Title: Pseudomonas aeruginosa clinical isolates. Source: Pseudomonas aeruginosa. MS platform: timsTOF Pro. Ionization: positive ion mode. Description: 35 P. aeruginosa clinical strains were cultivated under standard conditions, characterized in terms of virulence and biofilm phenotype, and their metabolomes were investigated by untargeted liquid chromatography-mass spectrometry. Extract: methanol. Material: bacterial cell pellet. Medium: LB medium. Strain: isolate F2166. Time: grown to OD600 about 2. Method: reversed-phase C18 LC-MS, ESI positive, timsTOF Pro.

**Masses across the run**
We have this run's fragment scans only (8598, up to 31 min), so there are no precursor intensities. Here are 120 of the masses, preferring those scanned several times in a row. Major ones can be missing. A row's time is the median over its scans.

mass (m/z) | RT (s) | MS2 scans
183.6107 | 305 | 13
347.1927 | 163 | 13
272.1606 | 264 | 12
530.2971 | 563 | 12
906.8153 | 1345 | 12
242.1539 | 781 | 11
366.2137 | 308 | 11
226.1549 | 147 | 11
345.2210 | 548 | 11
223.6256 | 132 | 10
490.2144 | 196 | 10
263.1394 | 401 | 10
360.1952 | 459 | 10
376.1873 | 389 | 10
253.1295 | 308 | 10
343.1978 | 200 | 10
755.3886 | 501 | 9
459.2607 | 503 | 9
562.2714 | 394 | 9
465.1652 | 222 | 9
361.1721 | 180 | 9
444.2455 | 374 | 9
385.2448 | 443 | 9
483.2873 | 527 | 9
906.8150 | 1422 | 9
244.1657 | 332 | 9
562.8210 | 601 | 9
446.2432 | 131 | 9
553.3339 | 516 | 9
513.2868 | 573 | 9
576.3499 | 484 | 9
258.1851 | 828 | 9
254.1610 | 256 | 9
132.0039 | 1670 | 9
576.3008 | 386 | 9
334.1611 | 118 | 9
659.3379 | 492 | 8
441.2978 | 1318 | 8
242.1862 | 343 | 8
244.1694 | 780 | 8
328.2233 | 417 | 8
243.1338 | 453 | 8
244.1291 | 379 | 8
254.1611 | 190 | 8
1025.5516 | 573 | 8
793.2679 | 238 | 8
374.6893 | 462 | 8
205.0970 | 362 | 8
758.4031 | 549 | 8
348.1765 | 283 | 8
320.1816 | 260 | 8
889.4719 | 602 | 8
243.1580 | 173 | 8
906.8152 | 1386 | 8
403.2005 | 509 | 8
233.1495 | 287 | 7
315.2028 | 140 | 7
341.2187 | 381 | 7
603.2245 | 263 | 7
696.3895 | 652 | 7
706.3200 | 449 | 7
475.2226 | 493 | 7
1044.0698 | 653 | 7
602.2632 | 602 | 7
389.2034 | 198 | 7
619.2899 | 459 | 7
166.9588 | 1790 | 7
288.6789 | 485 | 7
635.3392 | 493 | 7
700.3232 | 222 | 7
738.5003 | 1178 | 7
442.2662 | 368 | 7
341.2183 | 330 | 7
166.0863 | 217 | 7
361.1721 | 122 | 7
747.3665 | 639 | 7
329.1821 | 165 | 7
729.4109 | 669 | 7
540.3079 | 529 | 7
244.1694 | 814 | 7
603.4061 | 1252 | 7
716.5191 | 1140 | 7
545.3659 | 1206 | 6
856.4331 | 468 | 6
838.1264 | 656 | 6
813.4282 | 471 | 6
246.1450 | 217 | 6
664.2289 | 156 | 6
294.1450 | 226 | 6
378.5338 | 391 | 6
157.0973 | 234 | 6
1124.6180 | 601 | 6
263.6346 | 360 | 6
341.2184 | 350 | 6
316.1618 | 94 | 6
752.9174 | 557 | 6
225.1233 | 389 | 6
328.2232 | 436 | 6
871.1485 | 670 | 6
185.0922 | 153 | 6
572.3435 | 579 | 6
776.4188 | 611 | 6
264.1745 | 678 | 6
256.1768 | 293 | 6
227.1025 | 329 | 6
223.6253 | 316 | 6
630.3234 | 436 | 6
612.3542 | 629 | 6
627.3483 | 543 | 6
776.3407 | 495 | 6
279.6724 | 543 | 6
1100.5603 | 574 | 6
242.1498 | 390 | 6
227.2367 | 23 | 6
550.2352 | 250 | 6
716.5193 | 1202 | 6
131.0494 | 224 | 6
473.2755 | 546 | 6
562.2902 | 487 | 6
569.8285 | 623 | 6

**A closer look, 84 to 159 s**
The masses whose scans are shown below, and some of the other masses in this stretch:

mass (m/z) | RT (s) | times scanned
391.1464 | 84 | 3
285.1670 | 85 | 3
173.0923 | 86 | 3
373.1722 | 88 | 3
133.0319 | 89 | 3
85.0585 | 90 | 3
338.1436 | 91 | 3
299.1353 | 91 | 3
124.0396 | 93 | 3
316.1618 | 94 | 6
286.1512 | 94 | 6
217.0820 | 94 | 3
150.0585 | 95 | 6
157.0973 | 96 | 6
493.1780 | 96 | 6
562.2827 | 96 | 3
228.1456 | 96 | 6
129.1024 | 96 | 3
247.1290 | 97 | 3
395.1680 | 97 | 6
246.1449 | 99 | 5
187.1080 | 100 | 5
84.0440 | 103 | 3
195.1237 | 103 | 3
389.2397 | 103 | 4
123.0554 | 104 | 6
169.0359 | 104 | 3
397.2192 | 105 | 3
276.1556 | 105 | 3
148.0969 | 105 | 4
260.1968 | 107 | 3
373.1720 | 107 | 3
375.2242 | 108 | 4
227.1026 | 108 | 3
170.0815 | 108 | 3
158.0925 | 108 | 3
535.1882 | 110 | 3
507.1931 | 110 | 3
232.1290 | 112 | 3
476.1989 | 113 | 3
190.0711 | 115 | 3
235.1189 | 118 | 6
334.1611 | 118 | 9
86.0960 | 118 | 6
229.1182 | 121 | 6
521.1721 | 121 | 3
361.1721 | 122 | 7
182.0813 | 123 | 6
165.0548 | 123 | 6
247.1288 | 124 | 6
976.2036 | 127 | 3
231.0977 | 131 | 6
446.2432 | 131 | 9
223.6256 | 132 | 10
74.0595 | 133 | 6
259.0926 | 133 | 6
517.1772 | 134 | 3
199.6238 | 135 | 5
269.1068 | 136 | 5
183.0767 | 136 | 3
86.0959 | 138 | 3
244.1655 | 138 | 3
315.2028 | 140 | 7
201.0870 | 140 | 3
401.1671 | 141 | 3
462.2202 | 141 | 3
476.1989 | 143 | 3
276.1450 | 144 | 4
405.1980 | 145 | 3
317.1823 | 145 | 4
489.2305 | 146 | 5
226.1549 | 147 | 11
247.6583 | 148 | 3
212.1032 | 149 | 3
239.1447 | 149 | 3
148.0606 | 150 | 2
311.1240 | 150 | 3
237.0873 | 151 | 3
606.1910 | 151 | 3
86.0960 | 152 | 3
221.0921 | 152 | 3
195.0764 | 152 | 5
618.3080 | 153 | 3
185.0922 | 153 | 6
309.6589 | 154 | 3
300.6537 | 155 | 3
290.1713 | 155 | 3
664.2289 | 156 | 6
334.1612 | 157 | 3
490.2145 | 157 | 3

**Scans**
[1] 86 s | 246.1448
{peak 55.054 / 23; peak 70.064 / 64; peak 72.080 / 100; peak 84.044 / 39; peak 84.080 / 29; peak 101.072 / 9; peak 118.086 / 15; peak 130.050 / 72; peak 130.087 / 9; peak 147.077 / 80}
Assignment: [M+H]+ of C10H19N3O4; a weak lead is H-Val-Gln-OH, CC(C)C(N)C(=O)NC(CCC(N)=O)C(=O)O or something close to it. Likely class: Carboxylic acids and derivatives.
Annotated peaks: m/z 147.077 C5H11N2O3+; m/z 130.087 C6H12NO2+; m/z 130.050 C5H8NO3+; m/z 118.086 C5H12NO2+; m/z 101.072 C4H9N2O+; m/z 84.080 C5H10N+; m/z 84.044 C4H6NO+; m/z 72.080 C4H10N+; m/z 70.064 C4H8N+; m/z 55.054 C4H7+

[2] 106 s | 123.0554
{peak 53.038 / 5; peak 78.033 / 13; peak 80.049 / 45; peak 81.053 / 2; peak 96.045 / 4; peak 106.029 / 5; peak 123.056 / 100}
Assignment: Nicotinamide, C6H6N2O, [M+H]+, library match (level 2). SMILES NC(=O)c1cccnc1. (Organoheterocyclic compounds / Pyridines and derivatives).
Annotated peaks: m/z 123.056 precursor; m/z 106.029 C6H4NO+; m/z 96.045 C5H6NO+; m/z 80.049 C5H6N+; m/z 78.033 C5H4N+; m/z 53.038 C4H5+

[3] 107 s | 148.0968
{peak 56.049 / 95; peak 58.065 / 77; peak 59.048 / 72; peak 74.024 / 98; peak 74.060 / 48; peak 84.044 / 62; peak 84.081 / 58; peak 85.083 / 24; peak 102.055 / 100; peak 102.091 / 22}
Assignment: Composition C6H14NO3+; not identified further. Likely class: Carboxylic acids and derivatives.
Annotated peaks: m/z 102.091 C5H12NO+; m/z 102.055 C4H8NO2+; m/z 84.081 C5H10N+; m/z 84.044 C4H6NO+; m/z 74.060 C3H8NO+; m/z 74.024 C2H4NO2+; m/z 58.065 C3H8N+; m/z 56.049 C3H6N+

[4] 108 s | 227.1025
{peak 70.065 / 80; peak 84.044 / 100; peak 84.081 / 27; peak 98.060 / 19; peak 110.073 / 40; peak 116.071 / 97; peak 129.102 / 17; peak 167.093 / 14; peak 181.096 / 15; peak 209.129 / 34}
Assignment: Ion C10H15N2O4+, likely [M+H]+ of C10H14N2O4; structure open. Likely class: Carboxylic acids and derivatives.
Annotated peaks: m/z 167.093 C9H13NO2+•; m/z 129.102 C6H13N2O+; m/z 116.071 C5H10NO2+; m/z 98.060 C5H8NO+; m/z 84.081 C5H10N+; m/z 84.044 C4H6NO+; m/z 70.065 C4H8N+

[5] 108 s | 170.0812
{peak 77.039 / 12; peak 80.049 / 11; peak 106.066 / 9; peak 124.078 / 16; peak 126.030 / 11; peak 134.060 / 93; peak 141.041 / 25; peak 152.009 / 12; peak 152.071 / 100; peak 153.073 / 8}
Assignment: Ion C8H12NO3+, likely [M+H]+ of C8H11NO3; structure open.
Annotated peaks: m/z 152.071 C8H10NO2+; m/z 134.060 C8H8NO+; m/z 106.066 C7H8N+; m/z 80.049 C5H6N+; m/z 77.039 C6H5+
Structure candidates for C8H11NO3 [M+H]+, most likely first: pyridoxine, Cc1ncc(CO)c(CO)c1O, p=0.49; 5,6-bis(hydroxymethyl)-2-methylpyridin-3-ol, Cc1nc(CO)c(CO)cc1O, p=0.08; 2,5-bis(hydroxymethyl)-4-methylpyridin-3-ol, Cc1c(CO)cnc(CO)c1O, p=0.04; 3,5-bis(hydroxymethyl)-6-methyl-1H-pyridin-2-one, Cc1[nH]c(=O)c(CO)cc1CO, p=0.04; [4,5-bis(hydroxymethyl)-3-pyridinyl]methanol, OCc1cncc(CO)c1CO, p=0.04; none of these, p=0.31

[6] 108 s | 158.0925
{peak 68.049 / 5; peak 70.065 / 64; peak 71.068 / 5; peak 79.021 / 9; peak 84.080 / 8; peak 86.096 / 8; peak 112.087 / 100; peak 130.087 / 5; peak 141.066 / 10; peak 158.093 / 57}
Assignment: Ion C6H12N3O2+, likely [M+H]+ of C6H11N3O2; structure open. Likely class: Carboxylic acids and derivatives.
Annotated peaks: m/z 158.093 precursor; m/z 141.066 C6H9N2O2+; m/z 112.087 C5H10N3+; m/z 86.096 C5H12N+; m/z 84.080 C5H10N+; m/z 70.065 C4H8N+; m/z 68.049 C4H6N+
Structure candidates for C6H11N3O2 [M+H]+, most likely first: 2-amino-5-(cyanoamino)pentanoic acid, N#CNCCCC(N)C(=O)O, p=0.30; NC1=NCCCC(C(=O)O)N1, p=0.23; 2-amino-2-(propyliminomethylimino)acetic acid, CCCN=CN=C(N)C(=O)O, p=0.04; none of these, p=0.43

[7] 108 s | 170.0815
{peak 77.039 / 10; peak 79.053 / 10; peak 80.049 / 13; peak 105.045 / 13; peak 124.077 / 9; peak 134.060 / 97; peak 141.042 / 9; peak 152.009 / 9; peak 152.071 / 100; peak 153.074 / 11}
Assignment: Ion C8H12NO3+, likely [M+H]+ of C8H11NO3; structure open.
Annotated peaks: m/z 152.071 C8H10NO2+; m/z 134.060 C8H8NO+; m/z 124.077 C7H10NO+; m/z 80.049 C5H6N+; m/z 77.039 C6H5+
Structure candidates for C8H11NO3 [M+H]+, most likely first: pyridoxine, Cc1ncc(CO)c(CO)c1O, p=0.49; 5,6-bis(hydroxymethyl)-2-methylpyridin-3-ol, Cc1nc(CO)c(CO)cc1O, p=0.08; 2,5-bis(hydroxymethyl)-4-methylpyridin-3-ol, Cc1c(CO)cnc(CO)c1O, p=0.04; 3,5-bis(hydroxymethyl)-6-methyl-1H-pyridin-2-one, Cc1[nH]c(=O)c(CO)cc1CO, p=0.04; [4,5-bis(hydroxymethyl)-3-pyridinyl]methanol, OCc1cncc(CO)c1CO, p=0.04; none of these, p=0.31

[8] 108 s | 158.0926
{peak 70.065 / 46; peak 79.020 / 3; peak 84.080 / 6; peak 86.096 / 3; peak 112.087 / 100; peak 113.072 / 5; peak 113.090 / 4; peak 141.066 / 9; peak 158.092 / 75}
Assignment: Ion C6H12N3O2+, likely [M+H]+ of C6H11N3O2; structure open. Likely class: Carboxylic acids and derivatives.
Annotated peaks: m/z 158.092 precursor; m/z 141.066 C6H9N2O2+; m/z 113.072 C5H9N2O+; m/z 112.087 C5H10N3+; m/z 84.080 C5H10N+; m/z 70.065 C4H8N+
Structure candidates for C6H11N3O2 [M+H]+, most likely first: 2-amino-5-(cyanoamino)pentanoic acid, N#CNCCCC(N)C(=O)O, p=0.30; NC1=NCCCC(C(=O)O)N1, p=0.23; 2-amino-2-(propyliminomethylimino)acetic acid, CCCN=CN=C(N)C(=O)O, p=0.04; none of these, p=0.43

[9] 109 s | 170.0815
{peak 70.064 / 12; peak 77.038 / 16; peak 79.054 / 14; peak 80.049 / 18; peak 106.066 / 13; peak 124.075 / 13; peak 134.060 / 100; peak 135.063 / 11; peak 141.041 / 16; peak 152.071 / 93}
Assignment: Ion C8H12NO3+, likely [M+H]+ of C8H11NO3; structure open.
Annotated peaks: m/z 152.071 C8H10NO2+; m/z 134.060 C8H8NO+; m/z 124.075 C7H10NO+; m/z 106.066 C7H8N+; m/z 80.049 C5H6N+; m/z 79.054 C6H7+; m/z 77.038 C6H5+; m/z 70.064 C4H8N+
Structure candidates for C8H11NO3 [M+H]+, most likely first: pyridoxine, Cc1ncc(CO)c(CO)c1O, p=0.49; 5,6-bis(hydroxymethyl)-2-methylpyridin-3-ol, Cc1nc(CO)c(CO)cc1O, p=0.08; 2,5-bis(hydroxymethyl)-4-methylpyridin-3-ol, Cc1c(CO)cnc(CO)c1O, p=0.04; 3,5-bis(hydroxymethyl)-6-methyl-1H-pyridin-2-one, Cc1[nH]c(=O)c(CO)cc1CO, p=0.04; [4,5-bis(hydroxymethyl)-3-pyridinyl]methanol, OCc1cncc(CO)c1CO, p=0.04; none of these, p=0.31

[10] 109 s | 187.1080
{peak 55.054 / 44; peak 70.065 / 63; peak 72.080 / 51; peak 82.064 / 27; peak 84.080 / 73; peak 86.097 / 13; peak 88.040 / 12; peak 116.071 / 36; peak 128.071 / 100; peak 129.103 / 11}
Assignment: Composition C8H15N2O3+; not identified further.
Annotated peaks: m/z 128.071 C6H10NO2+; m/z 116.071 C5H10NO2+; m/z 88.040 C3H6NO2+; m/z 86.097 C5H12N+; m/z 84.080 C5H10N+; m/z 82.064 C5H8N+; m/z 72.080 C4H10N+; m/z 70.065 C4H8N+; m/z 55.054 C4H7+

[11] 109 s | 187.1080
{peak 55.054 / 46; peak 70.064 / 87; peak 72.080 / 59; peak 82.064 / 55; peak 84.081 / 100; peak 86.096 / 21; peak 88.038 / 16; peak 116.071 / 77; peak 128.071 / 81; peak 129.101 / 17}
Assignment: Composition C8H15N2O3+; not identified further.
Annotated peaks: m/z 129.101 C6H13N2O+; m/z 128.071 C6H10NO2+; m/z 116.071 C5H10NO2+; m/z 86.096 C5H12N+; m/z 84.081 C5H10N+; m/z 72.080 C4H10N+; m/z 70.064 C4H8N+; m/z 55.054 C4H7+

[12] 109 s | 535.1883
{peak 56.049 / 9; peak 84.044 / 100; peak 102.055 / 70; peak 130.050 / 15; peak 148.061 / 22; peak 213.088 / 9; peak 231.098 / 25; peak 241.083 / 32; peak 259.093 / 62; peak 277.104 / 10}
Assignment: Ion C20H31N4O13+, likely [M+H]+ of C20H30N4O13; structure open.
Annotated peaks: m/z 277.104 C10H17N2O7+; m/z 259.093 C10H15N2O6+; m/z 241.083 C10H13N2O5+; m/z 231.098 C9H15N2O5+; m/z 213.088 C9H13N2O4+; m/z 148.061 C5H10NO4+; m/z 130.050 C5H8NO3+; m/z 102.055 C4H8NO2+; m/z 84.044 C4H6NO+; m/z 56.049 C3H6N+
Structure candidates for C20H30N4O13 [M+H]+, most likely first: NC(CCC(=O)O)C(=O)NC(CCC(=O)O)C(=O)NC(CCC(=O)O)C(=O)NC(CCC(=O)O)C(=O)O (in silico), p=0.12; NC(CCC(=O)NC(CCC(=O)O)C(=O)NC(CCC(=O)NC(CCC(=O)O)C(=O)O)C(=O)O)C(=O)O, p=0.06; NC(CCC(=O)O)C(=O)NC(CCC(=O)NC(CCC(=O)NC(CCC(=O)O)C(=O)O)C(=O)O)C(=O)O, p=0.03; none of these, p=0.79

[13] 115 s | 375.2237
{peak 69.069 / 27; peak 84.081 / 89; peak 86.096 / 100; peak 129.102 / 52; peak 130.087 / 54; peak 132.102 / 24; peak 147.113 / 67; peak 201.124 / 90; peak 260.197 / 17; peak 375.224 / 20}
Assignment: Ion C16H31N4O6+, likely [M+H]+ of C16H30N4O6; structure open. Likely class: Polypeptides.
Annotated peaks: m/z 375.224 precursor; m/z 260.197 C12H26N3O3+; m/z 201.124 C9H17N2O3+; m/z 147.113 C6H15N2O2+; m/z 132.102 C6H14NO2+; m/z 130.087 C6H12NO2+; m/z 129.102 C6H13N2O+; m/z 86.096 C5H12N+; m/z 84.081 C5H10N+; m/z 69.069 C5H9+
Structure candidates for C16H30N4O6 [M+H]+, most likely first: aspartylisoleucyllysine, CCC(C)C(NC(=O)C(N)CC(=O)O)C(=O)NC(CCCCN)C(=O)O, p=0.43; none of these, p=0.57

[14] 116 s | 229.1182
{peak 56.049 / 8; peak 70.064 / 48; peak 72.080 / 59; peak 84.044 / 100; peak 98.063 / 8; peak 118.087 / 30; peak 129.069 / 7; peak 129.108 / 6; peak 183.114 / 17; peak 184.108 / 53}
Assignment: Composition C10H17N2O4+; not identified further. Likely class: Carboxylic acids and derivatives. Possibly formed in the source.
Annotated peaks: m/z 183.114 C9H15N2O2+; m/z 118.087 C5H12NO2+; m/z 84.044 C4H6NO+; m/z 72.080 C4H10N+; m/z 56.049 C3H6N+

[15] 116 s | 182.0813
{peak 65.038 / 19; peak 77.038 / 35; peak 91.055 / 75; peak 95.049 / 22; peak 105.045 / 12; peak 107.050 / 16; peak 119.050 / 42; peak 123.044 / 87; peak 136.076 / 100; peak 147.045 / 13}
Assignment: C9H11NO3, seen as [M+H]+. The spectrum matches Tyrosine, c1cc(O)ccc1CC(N)C(=O)O (MSI level 2). Class: Organic acids and derivatives / Carboxylic acids and derivatives.
Annotated peaks: m/z 147.045 C9H7O2+; m/z 136.076 C8H10NO+ tyrosine immonium; m/z 123.044 C7H7O2+; m/z 119.050 C8H7O+; m/z 107.050 C7H7O+ hydroxybenzyl; m/z 95.049 C6H7O+ (*c1ccc(O)cc1); m/z 91.055 C7H7+ benzyl/tropylium; m/z 77.038 C6H5+ phenyl; m/z 65.038 C5H5+

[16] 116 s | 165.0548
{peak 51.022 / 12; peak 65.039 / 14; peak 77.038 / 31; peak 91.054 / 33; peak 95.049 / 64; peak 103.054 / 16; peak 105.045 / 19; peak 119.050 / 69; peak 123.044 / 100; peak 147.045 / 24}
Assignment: Appears at about the same time as scan 15, and together they fit one molecule, C9H11NO3, as [M+H]+ there and [M+H-NH3]+ here. So this ion is probably C9H9O3+.
Annotated peaks: m/z 147.045 C9H7O2+; m/z 123.044 C7H7O2+; m/z 119.050 C8H7O+; m/z 103.054 C8H7+; m/z 95.049 C6H7O+; m/z 91.054 C7H7+; m/z 77.038 C6H5+; m/z 65.039 C5H5+

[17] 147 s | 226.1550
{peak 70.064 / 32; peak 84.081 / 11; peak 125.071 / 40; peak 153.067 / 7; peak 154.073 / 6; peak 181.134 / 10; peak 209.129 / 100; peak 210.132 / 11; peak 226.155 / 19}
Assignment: Ion C11H20N3O2+, likely [M+H]+ of C11H19N3O2; structure open. Likely class: Carboxylic acids and derivatives.
Annotated peaks: m/z 226.155 precursor; m/z 209.129 C11H17N2O2+; m/z 181.134 C10H17N2O+; m/z 153.067 C7H9N2O2+; m/z 125.071 C6H9N2O+; m/z 84.081 C5H10N+; m/z 70.064 C4H8N+

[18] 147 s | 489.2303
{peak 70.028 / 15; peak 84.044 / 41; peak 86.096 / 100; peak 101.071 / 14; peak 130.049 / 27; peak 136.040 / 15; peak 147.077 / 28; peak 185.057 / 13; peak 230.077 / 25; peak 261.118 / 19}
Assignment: Ion C19H33N6O9+, likely [M+H]+ of C19H32N6O9; structure open. Likely class: Polypeptides.
Annotated peaks: m/z 230.077 C8H12N3O5+; m/z 185.057 C8H5N6+; m/z 147.077 C5H11N2O3+; m/z 136.040 C7H6NO2+; m/z 130.049 C5H8NO3+; m/z 101.071 C4H9N2O+; m/z 86.096 C5H12N+; m/z 84.044 C4H6NO+; m/z 70.028 C3H4NO+
Structure candidates for C19H32N6O9 [M+H]+, most likely first: CCC(C)C(N)C(=O)NC(CC(=O)O)C(=O)NC(CC(N)=O)C(=O)NC(CCC(N)=O)C(=O)O (in silico), p=0.16; none of these, p=0.84

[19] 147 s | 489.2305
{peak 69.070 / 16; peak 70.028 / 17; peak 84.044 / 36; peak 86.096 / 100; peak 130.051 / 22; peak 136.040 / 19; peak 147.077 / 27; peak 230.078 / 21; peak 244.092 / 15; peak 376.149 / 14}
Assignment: Ion C19H33N6O9+, likely [M+H]+ of C19H32N6O9; structure open. Likely class: Polypeptides.
Annotated peaks: m/z 244.092 C7H12N6O4+•; m/z 230.078 C8H12N3O5+; m/z 147.077 C5H11N2O3+; m/z 136.040 C7H6NO2+; m/z 130.051 C5H8NO3+; m/z 86.096 C5H12N+; m/z 84.044 C4H6NO+; m/z 70.028 C3H4NO+; m/z 69.070 C5H9+
Structure candidates for C19H32N6O9 [M+H]+, most likely first: CCC(C)C(N)C(=O)NC(CC(=O)O)C(=O)NC(CC(N)=O)C(=O)NC(CCC(N)=O)C(=O)O (in silico), p=0.16; none of these, p=0.84

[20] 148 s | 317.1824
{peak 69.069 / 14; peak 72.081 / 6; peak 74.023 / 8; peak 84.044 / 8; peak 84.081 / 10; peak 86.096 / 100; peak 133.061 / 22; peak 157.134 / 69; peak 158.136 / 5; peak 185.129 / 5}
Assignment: Ion C13H25N4O5+, likely [M+H]+ of C13H24N4O5; structure open. Likely class: Polypeptides.
Annotated peaks: m/z 185.129 C9H17N2O2+; m/z 157.134 C8H17N2O+; m/z 133.061 C4H9N2O3+; m/z 86.096 C5H12N+; m/z 84.081 C5H10N+; m/z 84.044 C4H6NO+; m/z 74.023 C2H4NO2+; m/z 72.081 C4H10N+; m/z 69.069 C5H9+
Structure candidates for C13H24N4O5 [M+H]+, most likely first: Ala-Ile-Asn, CCC(C)C(NC(=O)C(C)N)C(=O)NC(CC(N)=O)C(=O)O, p=0.16; none of these, p=0.84

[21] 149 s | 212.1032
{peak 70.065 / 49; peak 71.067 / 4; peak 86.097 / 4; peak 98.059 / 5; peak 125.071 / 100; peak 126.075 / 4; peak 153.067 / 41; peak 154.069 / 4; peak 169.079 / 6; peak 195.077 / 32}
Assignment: Ion C9H14N3O3+, likely [M+H]+ of C9H13N3O3; structure open. Likely class: Carboxylic acids and derivatives.
Annotated peaks: m/z 195.077 C9H11N2O3+; m/z 153.067 C7H9N2O2+; m/z 125.071 C6H9N2O+; m/z 70.065 C4H8N+
Structure candidates for C9H13N3O3 [M+H]+, most likely first: NC(=O)CC1NC(=O)C2CCCN2C1=O (in silico), p=0.12; none of these, p=0.88

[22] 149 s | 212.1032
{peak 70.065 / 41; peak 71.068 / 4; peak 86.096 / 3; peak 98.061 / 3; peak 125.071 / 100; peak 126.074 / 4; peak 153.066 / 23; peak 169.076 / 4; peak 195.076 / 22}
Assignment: Ion C9H14N3O3+, likely [M+H]+ of C9H13N3O3; structure open. Likely class: Carboxylic acids and derivatives.
Annotated peaks: m/z 195.076 C9H11N2O3+; m/z 153.066 C7H9N2O2+; m/z 125.071 C6H9N2O+; m/z 70.065 C4H8N+
Structure candidates for C9H13N3O3 [M+H]+, most likely first: NC(=O)CC1NC(=O)C2CCCN2C1=O (in silico), p=0.12; none of these, p=0.88

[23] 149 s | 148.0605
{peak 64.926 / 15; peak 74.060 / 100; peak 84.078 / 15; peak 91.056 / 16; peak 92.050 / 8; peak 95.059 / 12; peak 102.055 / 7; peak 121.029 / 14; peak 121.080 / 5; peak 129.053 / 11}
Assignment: Ion C5H10NO4+, likely [M+H]+ of C5H9NO4; structure open. Likely class: Carboxylic acids and derivatives.
Annotated peaks: m/z 102.055 C4H8NO2+; m/z 74.060 C3H8NO+
Structure candidates for C5H9NO4 [M+H]+, most likely first: N-Methyliminodiacetic acid, CN(CC(=O)O)CC(=O)O, p=0.20; 3-(Carboxymethylamino)propanoic acid, O=C(O)CCNCC(=O)O, p=0.13; (2-amino-3-formyloxypropyl) formate, NC(COC=O)COC=O, p=0.04; none of these, p=0.63

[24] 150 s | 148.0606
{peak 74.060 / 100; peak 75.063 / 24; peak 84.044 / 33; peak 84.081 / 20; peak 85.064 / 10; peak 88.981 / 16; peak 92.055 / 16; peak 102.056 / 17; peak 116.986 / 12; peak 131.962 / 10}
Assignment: Ion C5H10NO4+, likely [M+H]+ of C5H9NO4; structure open. Likely class: Carboxylic acids and derivatives. This scan alone may not settle the call.
Annotated peaks: m/z 84.044 C4H6NO+; m/z 74.060 C3H8NO+
Structure candidates for C5H9NO4 [M+H]+, most likely first: 3-(Carboxymethylamino)propanoic acid, O=C(O)CCNCC(=O)O, p=0.06; glutamic acid, NC(CCC(=O)O)C(=O)O, p=0.04; none of these, p=0.90

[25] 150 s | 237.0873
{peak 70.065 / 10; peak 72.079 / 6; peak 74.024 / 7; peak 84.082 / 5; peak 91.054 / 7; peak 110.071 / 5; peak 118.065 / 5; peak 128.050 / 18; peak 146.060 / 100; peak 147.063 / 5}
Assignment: Ion C11H13N2O4+, likely [M+H]+ of C11H12N2O4; structure open.
Annotated peaks: m/z 146.060 C9H8NO+; m/z 128.050 C9H6N+; m/z 118.065 C8H8N+; m/z 91.054 C7H7+; m/z 84.082 C5H10N+; m/z 74.024 C2H4NO2+; m/z 70.065 C4H8N+
Structure candidates for C11H12N2O4 [M+H]+, most likely first: 3-(3-hydroxy-2-oxo-2,3-dihydro-1H-indol-3-yl)-alanine, NC(CC1(O)C(=O)Nc2ccccc21)C(=O)O, p=0.29; O=C(O)C1CC2c3ccccc3N(O)C2(O)N1, p=0.09; O=C(O)C1CC2(O)c3cccc(O)c3NC2N1, p=0.05; 2-amino-3-[(3S)-3-hydroperoxyindol-3-yl]propanoic acid, NC(CC1(OO)C=Nc2ccccc21)C(=O)O, p=0.05; 2-amino-3-(1-hydroxy-2-oxo-3H-indol-3-yl)propanoic acid, NC(CC1C(=O)N(O)c2ccccc21)C(=O)O, p=0.05; none of these, p=0.47

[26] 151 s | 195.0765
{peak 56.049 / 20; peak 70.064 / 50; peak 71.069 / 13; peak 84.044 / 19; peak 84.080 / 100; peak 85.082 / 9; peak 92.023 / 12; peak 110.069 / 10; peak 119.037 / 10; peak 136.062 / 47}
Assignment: Elutes with scan 21, and the two masses fit one molecule, C9H13N3O3, as [M+H]+ there and [M+H-NH3]+ here. That would make the ion C9H11N2O3+.

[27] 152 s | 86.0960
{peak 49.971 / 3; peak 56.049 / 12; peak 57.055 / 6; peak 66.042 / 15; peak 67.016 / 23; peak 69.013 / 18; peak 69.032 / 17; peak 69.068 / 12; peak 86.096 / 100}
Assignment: Composition C5H12N+; not identified further. This scan alone may not settle the call.

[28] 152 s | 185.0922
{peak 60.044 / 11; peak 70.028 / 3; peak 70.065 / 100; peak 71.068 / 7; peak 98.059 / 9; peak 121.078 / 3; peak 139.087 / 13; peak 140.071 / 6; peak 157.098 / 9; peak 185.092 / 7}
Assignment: Composition C8H13N2O3+; not identified further. Likely class: Carboxylic acids and derivatives.
Annotated peaks: m/z 185.092 precursor; m/z 157.098 C7H13N2O2+; m/z 140.071 C7H10NO2+; m/z 139.087 C7H11N2O+; m/z 98.059 C5H8NO+; m/z 70.065 C4H8N+; m/z 60.044 C2H6NO+
Structure candidates for C8H12N2O3 [M+H]+, most likely first: O=C1NC(CO)C(=O)N2CCCC12, p=0.47; none of these, p=0.53

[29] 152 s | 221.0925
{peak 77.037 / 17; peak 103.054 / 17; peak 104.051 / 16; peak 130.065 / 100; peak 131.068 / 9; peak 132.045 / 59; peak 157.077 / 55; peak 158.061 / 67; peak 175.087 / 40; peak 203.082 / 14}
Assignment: Ion C11H13N2O3+, likely [M+H]+ of C11H12N2O3; structure open. Likely class: Indoles and derivatives.
Annotated peaks: m/z 203.082 C11H11N2O2+; m/z 175.087 C10H11N2O+; m/z 158.061 C10H8NO+; m/z 157.077 C10H9N2+; m/z 132.045 C8H6NO+; m/z 130.065 C9H8N+; m/z 103.054 C8H7+
Structure candidates for C11H12N2O3 [M+H]+, most likely first: Oxindolylalanine, NC(CC1C(=O)Nc2ccccc21)C(=O)O, p=0.26; 2-amino-3-(3-hydroxyindol-3-yl)propanoic acid, NC(CC1(O)C=Nc2ccccc21)C(=O)O, p=0.05; 2-(3-amino-2-oxo-3,4-dihydro-1H-quinolin-4-yl)acetic acid, NC1C(=O)Nc2ccccc2C1CC(=O)O, p=0.04; NC1CC2(O)C(O)c3ccccc3N2C1=O (in silico), p=0.03; none of these, p=0.62

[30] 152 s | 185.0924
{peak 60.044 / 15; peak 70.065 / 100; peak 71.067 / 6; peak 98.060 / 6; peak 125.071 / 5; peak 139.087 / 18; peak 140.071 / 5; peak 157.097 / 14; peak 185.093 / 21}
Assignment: Composition C8H13N2O3+; not identified further. Likely class: Carboxylic acids and derivatives.
Annotated peaks: m/z 185.093 precursor; m/z 157.097 C7H13N2O2+; m/z 140.071 C7H10NO2+; m/z 139.087 C7H11N2O+; m/z 125.071 C6H9N2O+; m/z 98.060 C5H8NO+; m/z 70.065 C4H8N+; m/z 60.044 C2H6NO+
Structure candidates for C8H12N2O3 [M+H]+, most likely first: O=C1NC(CO)C(=O)N2CCCC12, p=0.47; none of these, p=0.53

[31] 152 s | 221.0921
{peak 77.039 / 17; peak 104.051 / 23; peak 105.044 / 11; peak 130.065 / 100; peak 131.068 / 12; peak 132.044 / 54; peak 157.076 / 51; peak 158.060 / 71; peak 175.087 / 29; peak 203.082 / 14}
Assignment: Ion C11H13N2O3+, likely [M+H]+ of C11H12N2O3; structure open. Likely class: Indoles and derivatives.
Annotated peaks: m/z 203.082 C11H11N2O2+; m/z 175.087 C10H11N2O+; m/z 158.060 C10H8NO+; m/z 157.076 C10H9N2+; m/z 132.044 C8H6NO+; m/z 130.065 C9H8N+; m/z 105.044 C6H5N2+; m/z 77.039 C6H5+
Structure candidates for C11H12N2O3 [M+H]+, most likely first: Oxindolylalanine, NC(CC1C(=O)Nc2ccccc21)C(=O)O, p=0.26; 2-amino-3-(3-hydroxyindol-3-yl)propanoic acid, NC(CC1(O)C=Nc2ccccc21)C(=O)O, p=0.05; 2-(3-amino-2-oxo-3,4-dihydro-1H-quinolin-4-yl)acetic acid, NC1C(=O)Nc2ccccc2C1CC(=O)O, p=0.04; NC1CC2(O)C(O)c3ccccc3N2C1=O (in silico), p=0.03; none of these, p=0.62

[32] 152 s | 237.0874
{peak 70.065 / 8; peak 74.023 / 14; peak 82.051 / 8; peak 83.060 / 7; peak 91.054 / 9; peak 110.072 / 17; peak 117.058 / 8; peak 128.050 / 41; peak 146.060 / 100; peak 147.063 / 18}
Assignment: Ion C11H13N2O4+, likely [M+H]+ of C11H12N2O4; structure open.
Annotated peaks: m/z 146.060 C9H8NO+; m/z 128.050 C9H6N+; m/z 91.054 C7H7+; m/z 83.060 C4H7N2+; m/z 74.023 C2H4NO2+; m/z 70.065 C4H8N+
Structure candidates for C11H12N2O4 [M+H]+, most likely first: 3-(3-hydroxy-2-oxo-2,3-dihydro-1H-indol-3-yl)-alanine, NC(CC1(O)C(=O)Nc2ccccc21)C(=O)O, p=0.29; O=C(O)C1CC2c3ccccc3N(O)C2(O)N1, p=0.09; O=C(O)C1CC2(O)c3cccc(O)c3NC2N1, p=0.05; 2-amino-3-[(3S)-3-hydroperoxyindol-3-yl]propanoic acid, NC(CC1(OO)C=Nc2ccccc21)C(=O)O, p=0.05; 2-amino-3-(1-hydroxy-2-oxo-3H-indol-3-yl)propanoic acid, NC(CC1C(=O)N(O)c2ccccc21)C(=O)O, p=0.05; none of these, p=0.47

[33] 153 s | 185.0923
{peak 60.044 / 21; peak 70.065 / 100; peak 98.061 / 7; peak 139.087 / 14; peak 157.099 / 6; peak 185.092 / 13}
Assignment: Composition C8H13N2O3+; not identified further. Likely class: Carboxylic acids and derivatives.
Annotated peaks: m/z 185.092 precursor; m/z 139.087 C7H11N2O+; m/z 98.061 C5H8NO+; m/z 70.065 C4H8N+; m/z 60.044 C2H6NO+
Structure candidates for C8H12N2O3 [M+H]+, most likely first: O=C1NC(CO)C(=O)N2CCCC12, p=0.47; none of these, p=0.53

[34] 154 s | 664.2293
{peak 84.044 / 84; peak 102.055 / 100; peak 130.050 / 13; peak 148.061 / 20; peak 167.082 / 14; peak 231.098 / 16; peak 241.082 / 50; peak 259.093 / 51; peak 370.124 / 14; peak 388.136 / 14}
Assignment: Ion C25H38N5O16+, likely [M+H]+ of C25H37N5O16; structure open.
Annotated peaks: m/z 388.136 C15H22N3O9+; m/z 370.124 C15H20N3O8+; m/z 259.093 C10H15N2O6+; m/z 241.082 C10H13N2O5+; m/z 231.098 C9H15N2O5+; m/z 167.082 C8H11N2O2+; m/z 130.050 C5H8NO3+; m/z 102.055 C4H8NO2+; m/z 84.044 C4H6NO+
Structure candidates for C25H37N5O16 [M+H]+, most likely first: NC(CCC(=O)O)C(=O)NC(CCC(=O)O)C(=O)NC(CCC(=O)O)C(=O)NC(CCC(=O)O)C(=O)NC(CCC(=O)O)C(=O)O (in silico), p=0.12; none of these, p=0.88

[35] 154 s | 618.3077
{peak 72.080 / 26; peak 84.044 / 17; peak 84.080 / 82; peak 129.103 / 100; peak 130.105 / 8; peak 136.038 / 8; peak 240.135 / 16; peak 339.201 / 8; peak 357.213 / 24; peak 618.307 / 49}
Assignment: Ion C25H44N7O11+, likely [M+H]+ of C25H43N7O11; structure open.
Annotated peaks: m/z 618.307 precursor; m/z 339.201 C15H31O8+; m/z 240.135 C11H18N3O3+; m/z 129.103 C6H13N2O+; m/z 84.080 C5H10N+; m/z 84.044 C4H6NO+; m/z 72.080 C4H10N+

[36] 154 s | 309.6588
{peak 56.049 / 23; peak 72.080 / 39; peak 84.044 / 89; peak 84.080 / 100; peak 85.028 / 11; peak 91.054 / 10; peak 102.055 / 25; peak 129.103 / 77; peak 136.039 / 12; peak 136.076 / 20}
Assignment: Low-mass fragments fit 102.055 C4H8NO2+, 91.054 C7H7+, 85.028 C4H5O2+, 84.080 C5H10N+, 84.044 C4H6NO+, 72.080 C4H10N+, 56.049 C3H6N+.

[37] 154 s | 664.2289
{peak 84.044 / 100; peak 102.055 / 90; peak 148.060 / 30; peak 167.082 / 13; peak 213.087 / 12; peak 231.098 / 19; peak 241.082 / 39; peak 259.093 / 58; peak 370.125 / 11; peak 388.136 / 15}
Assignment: Ion C25H38N5O16+, likely [M+H]+ of C25H37N5O16; structure open.
Annotated peaks: m/z 388.136 C15H22N3O9+; m/z 370.125 C15H20N3O8+; m/z 259.093 C10H15N2O6+; m/z 241.082 C10H13N2O5+; m/z 231.098 C9H15N2O5+; m/z 213.087 C9H13N2O4+; m/z 167.082 C8H11N2O2+; m/z 148.060 C5H10NO4+; m/z 102.055 C4H8NO2+; m/z 84.044 C4H6NO+
Structure candidates for C25H37N5O16 [M+H]+, most likely first: NC(CCC(=O)O)C(=O)NC(CCC(=O)O)C(=O)NC(CCC(=O)O)C(=O)NC(CCC(=O)O)C(=O)NC(CCC(=O)O)C(=O)O (in silico), p=0.12; none of these, p=0.88

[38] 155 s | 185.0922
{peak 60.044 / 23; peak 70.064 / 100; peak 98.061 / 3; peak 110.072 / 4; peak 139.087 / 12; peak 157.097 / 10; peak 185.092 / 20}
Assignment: Composition C8H13N2O3+; not identified further. Likely class: Carboxylic acids and derivatives.
Annotated peaks: m/z 185.092 precursor; m/z 157.097 C7H13N2O2+; m/z 139.087 C7H11N2O+; m/z 70.064 C4H8N+; m/z 60.044 C2H6NO+
Structure candidates for C8H12N2O3 [M+H]+, most likely first: O=C1NC(CO)C(=O)N2CCCC12, p=0.47; none of these, p=0.53

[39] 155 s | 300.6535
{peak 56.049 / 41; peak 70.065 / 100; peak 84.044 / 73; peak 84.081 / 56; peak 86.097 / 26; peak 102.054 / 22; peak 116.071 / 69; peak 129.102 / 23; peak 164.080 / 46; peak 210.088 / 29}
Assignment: Low-mass fragments fit 86.097 C5H12N+, 84.081 C5H10N+, 84.044 C4H6NO+, 70.065 C4H8N+, 56.049 C3H6N+.

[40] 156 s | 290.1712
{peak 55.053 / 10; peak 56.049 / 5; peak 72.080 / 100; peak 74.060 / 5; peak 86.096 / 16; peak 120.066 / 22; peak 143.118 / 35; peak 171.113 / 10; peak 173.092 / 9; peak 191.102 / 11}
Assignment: [M+H]+ of C12H23N3O5; a weak lead is Val-Ala-Thr, CC(NC(=O)C(N)C(C)C)C(=O)NC(C(=O)O)C(C)O or something close to it.
Annotated peaks: m/z 191.102 C7H15N2O4+; m/z 173.092 C7H13N2O3+; m/z 171.113 C8H15N2O2+; m/z 143.118 C7H15N2O+; m/z 120.066 C4H10NO3+; m/z 86.096 C5H12N+; m/z 74.060 C3H8NO+; m/z 72.080 C4H10N+; m/z 56.049 C3H6N+; m/z 55.053 C4H7+

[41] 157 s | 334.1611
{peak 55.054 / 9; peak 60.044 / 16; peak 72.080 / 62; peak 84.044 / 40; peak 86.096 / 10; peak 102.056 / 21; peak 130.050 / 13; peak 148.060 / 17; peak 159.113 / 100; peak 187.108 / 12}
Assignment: [M+H]+ of C13H23N3O7; a weak lead is Ser-Val-Glu, CC(C)C(NC(=O)C(N)CO)C(=O)NC(CCC(=O)O)C(=O)O or something close to it.
Annotated peaks: m/z 187.108 C8H15N2O3+; m/z 159.113 C7H15N2O2+; m/z 148.060 C5H10NO4+; m/z 130.050 C5H8NO3+; m/z 102.056 C4H8NO2+; m/z 86.096 C5H12N+; m/z 84.044 C4H6NO+; m/z 72.080 C4H10N+; m/z 60.044 C2H6NO+; m/z 55.054 C4H7+

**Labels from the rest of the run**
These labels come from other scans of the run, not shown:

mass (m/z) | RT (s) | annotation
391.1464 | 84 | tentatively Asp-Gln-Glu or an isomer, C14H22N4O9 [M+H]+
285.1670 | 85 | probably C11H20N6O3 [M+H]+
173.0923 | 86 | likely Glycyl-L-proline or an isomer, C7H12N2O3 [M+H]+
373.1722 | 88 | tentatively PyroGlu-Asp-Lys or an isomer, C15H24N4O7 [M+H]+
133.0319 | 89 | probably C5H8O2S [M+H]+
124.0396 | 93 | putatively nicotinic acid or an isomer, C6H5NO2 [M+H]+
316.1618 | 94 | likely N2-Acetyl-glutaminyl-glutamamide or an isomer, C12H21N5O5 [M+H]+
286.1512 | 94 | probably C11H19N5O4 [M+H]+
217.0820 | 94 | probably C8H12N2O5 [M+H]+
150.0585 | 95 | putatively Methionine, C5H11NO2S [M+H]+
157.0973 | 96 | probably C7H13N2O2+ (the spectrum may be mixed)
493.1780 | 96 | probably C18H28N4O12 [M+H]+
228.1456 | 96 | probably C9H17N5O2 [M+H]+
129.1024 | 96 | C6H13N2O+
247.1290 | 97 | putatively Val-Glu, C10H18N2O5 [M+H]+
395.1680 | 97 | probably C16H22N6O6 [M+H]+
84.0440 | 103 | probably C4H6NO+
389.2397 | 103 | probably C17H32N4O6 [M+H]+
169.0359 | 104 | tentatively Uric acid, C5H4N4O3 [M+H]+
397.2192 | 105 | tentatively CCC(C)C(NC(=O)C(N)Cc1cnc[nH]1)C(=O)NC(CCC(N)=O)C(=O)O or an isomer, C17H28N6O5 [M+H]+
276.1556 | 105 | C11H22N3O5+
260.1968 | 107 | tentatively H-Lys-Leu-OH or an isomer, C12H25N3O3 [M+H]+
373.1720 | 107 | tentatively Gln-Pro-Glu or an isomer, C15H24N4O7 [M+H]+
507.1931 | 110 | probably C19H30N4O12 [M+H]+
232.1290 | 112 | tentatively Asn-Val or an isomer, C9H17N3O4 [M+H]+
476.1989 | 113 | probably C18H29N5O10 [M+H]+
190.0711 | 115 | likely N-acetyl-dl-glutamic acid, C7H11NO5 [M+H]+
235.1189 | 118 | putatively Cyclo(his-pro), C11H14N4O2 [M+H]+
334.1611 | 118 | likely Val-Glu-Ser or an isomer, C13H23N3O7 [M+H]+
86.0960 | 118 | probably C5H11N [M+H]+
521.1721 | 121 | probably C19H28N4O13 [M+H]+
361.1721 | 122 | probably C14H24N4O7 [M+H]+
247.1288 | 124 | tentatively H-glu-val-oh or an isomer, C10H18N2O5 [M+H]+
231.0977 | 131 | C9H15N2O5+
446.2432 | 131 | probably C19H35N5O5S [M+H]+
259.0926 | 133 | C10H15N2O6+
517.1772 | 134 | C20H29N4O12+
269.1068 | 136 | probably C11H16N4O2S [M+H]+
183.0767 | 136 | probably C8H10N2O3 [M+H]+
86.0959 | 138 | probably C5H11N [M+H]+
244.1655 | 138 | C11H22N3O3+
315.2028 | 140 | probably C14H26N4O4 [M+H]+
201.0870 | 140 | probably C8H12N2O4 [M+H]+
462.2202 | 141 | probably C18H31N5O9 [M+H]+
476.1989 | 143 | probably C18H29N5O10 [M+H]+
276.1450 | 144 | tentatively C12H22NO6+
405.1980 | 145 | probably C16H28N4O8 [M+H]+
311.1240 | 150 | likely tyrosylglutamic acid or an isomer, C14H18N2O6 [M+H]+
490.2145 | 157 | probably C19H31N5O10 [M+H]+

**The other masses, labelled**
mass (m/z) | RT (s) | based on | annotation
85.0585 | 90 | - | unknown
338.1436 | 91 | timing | probably [M+Na]+ of the molecule that gives 316.1618 (likely N2-Acetyl-glutaminyl-glutamamide or an isomer)
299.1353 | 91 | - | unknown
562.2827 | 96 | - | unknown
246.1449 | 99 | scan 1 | tentatively H-Val-Gln-OH or an isomer, C10H19N3O4 [M+H]+
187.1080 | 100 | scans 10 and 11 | C8H15N2O3+
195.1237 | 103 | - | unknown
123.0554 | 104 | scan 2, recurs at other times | putatively Nicotinamide, C6H6N2O [M+H]+ (perhaps background, or a peak's tail)
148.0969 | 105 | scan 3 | C6H14NO3+
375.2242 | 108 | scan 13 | probably C16H30N4O6 [M+H]+
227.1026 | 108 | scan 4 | probably C10H14N2O4 [M+H]+
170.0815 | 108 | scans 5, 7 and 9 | probably C8H11NO3 [M+H]+
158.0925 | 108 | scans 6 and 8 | probably C6H11N3O2 [M+H]+
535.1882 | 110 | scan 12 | probably C20H30N4O13 [M+H]+
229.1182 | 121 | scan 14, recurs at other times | C10H17N2O4+ (perhaps background, or a peak's tail)
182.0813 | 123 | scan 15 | putatively Tyrosine, C9H11NO3 [M+H]+
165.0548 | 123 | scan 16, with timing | probably [M+H-NH3]+ of the molecule that gives 182.0813 (putatively Tyrosine)
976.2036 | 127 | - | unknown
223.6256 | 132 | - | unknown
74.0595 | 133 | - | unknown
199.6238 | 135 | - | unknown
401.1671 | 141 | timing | probably [2M+H]+ of the molecule that gives 201.0870 (C8H12N2O4)
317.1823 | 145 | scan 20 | probably C13H24N4O5 [M+H]+
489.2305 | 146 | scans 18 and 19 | probably C19H32N6O9 [M+H]+
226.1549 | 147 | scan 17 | probably C11H19N3O2 [M+H]+
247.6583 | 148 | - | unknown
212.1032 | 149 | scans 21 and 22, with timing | probably [M+NH4]+ of the molecule that gives 195.0764 (C9H10N2O3)
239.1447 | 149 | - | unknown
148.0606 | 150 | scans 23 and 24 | probably C5H9NO4 [M+H]+
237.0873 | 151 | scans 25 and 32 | probably C11H12N2O4 [M+H]+
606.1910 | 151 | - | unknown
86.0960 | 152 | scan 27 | probably C5H12N+
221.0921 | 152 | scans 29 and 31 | probably C11H12N2O3 [M+H]+
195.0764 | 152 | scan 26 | probably C9H10N2O3 [M+H]+
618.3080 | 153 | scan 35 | probably C25H43N7O11 [M+H]+
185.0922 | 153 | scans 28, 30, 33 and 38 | C8H13N2O3+
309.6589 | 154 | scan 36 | unknown
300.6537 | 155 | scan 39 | unknown
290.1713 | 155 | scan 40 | tentatively Val-Ala-Thr or an isomer, C12H23N3O5 [M+H]+
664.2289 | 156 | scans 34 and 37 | probably C25H37N5O16 [M+H]+
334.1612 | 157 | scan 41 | tentatively Ser-Val-Glu or an isomer, C13H23N3O7 [M+H]+

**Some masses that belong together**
- At 94 s, 2 masses probably come from one molecule, likely N2-Acetyl-glutaminyl-glutamamide or an isomer (C12H21N5O5): 316.1618 [M+H]+ and 338.1436 [M+Na]+.
- At 123 s, 2 masses probably come from one molecule, putatively Tyrosine (C9H11NO3): 182.0813 [M+H]+ and 165.0548 [M+H-NH3]+.
- At 140 s, 2 masses probably come from one molecule, C8H12N2O4: 201.0870 [M+H]+ and 401.1671 [2M+H]+.
- At 152 s, 2 masses probably come from one molecule, C9H10N2O3: 195.0764 [M+H]+ and 212.1032 [M+NH4]+.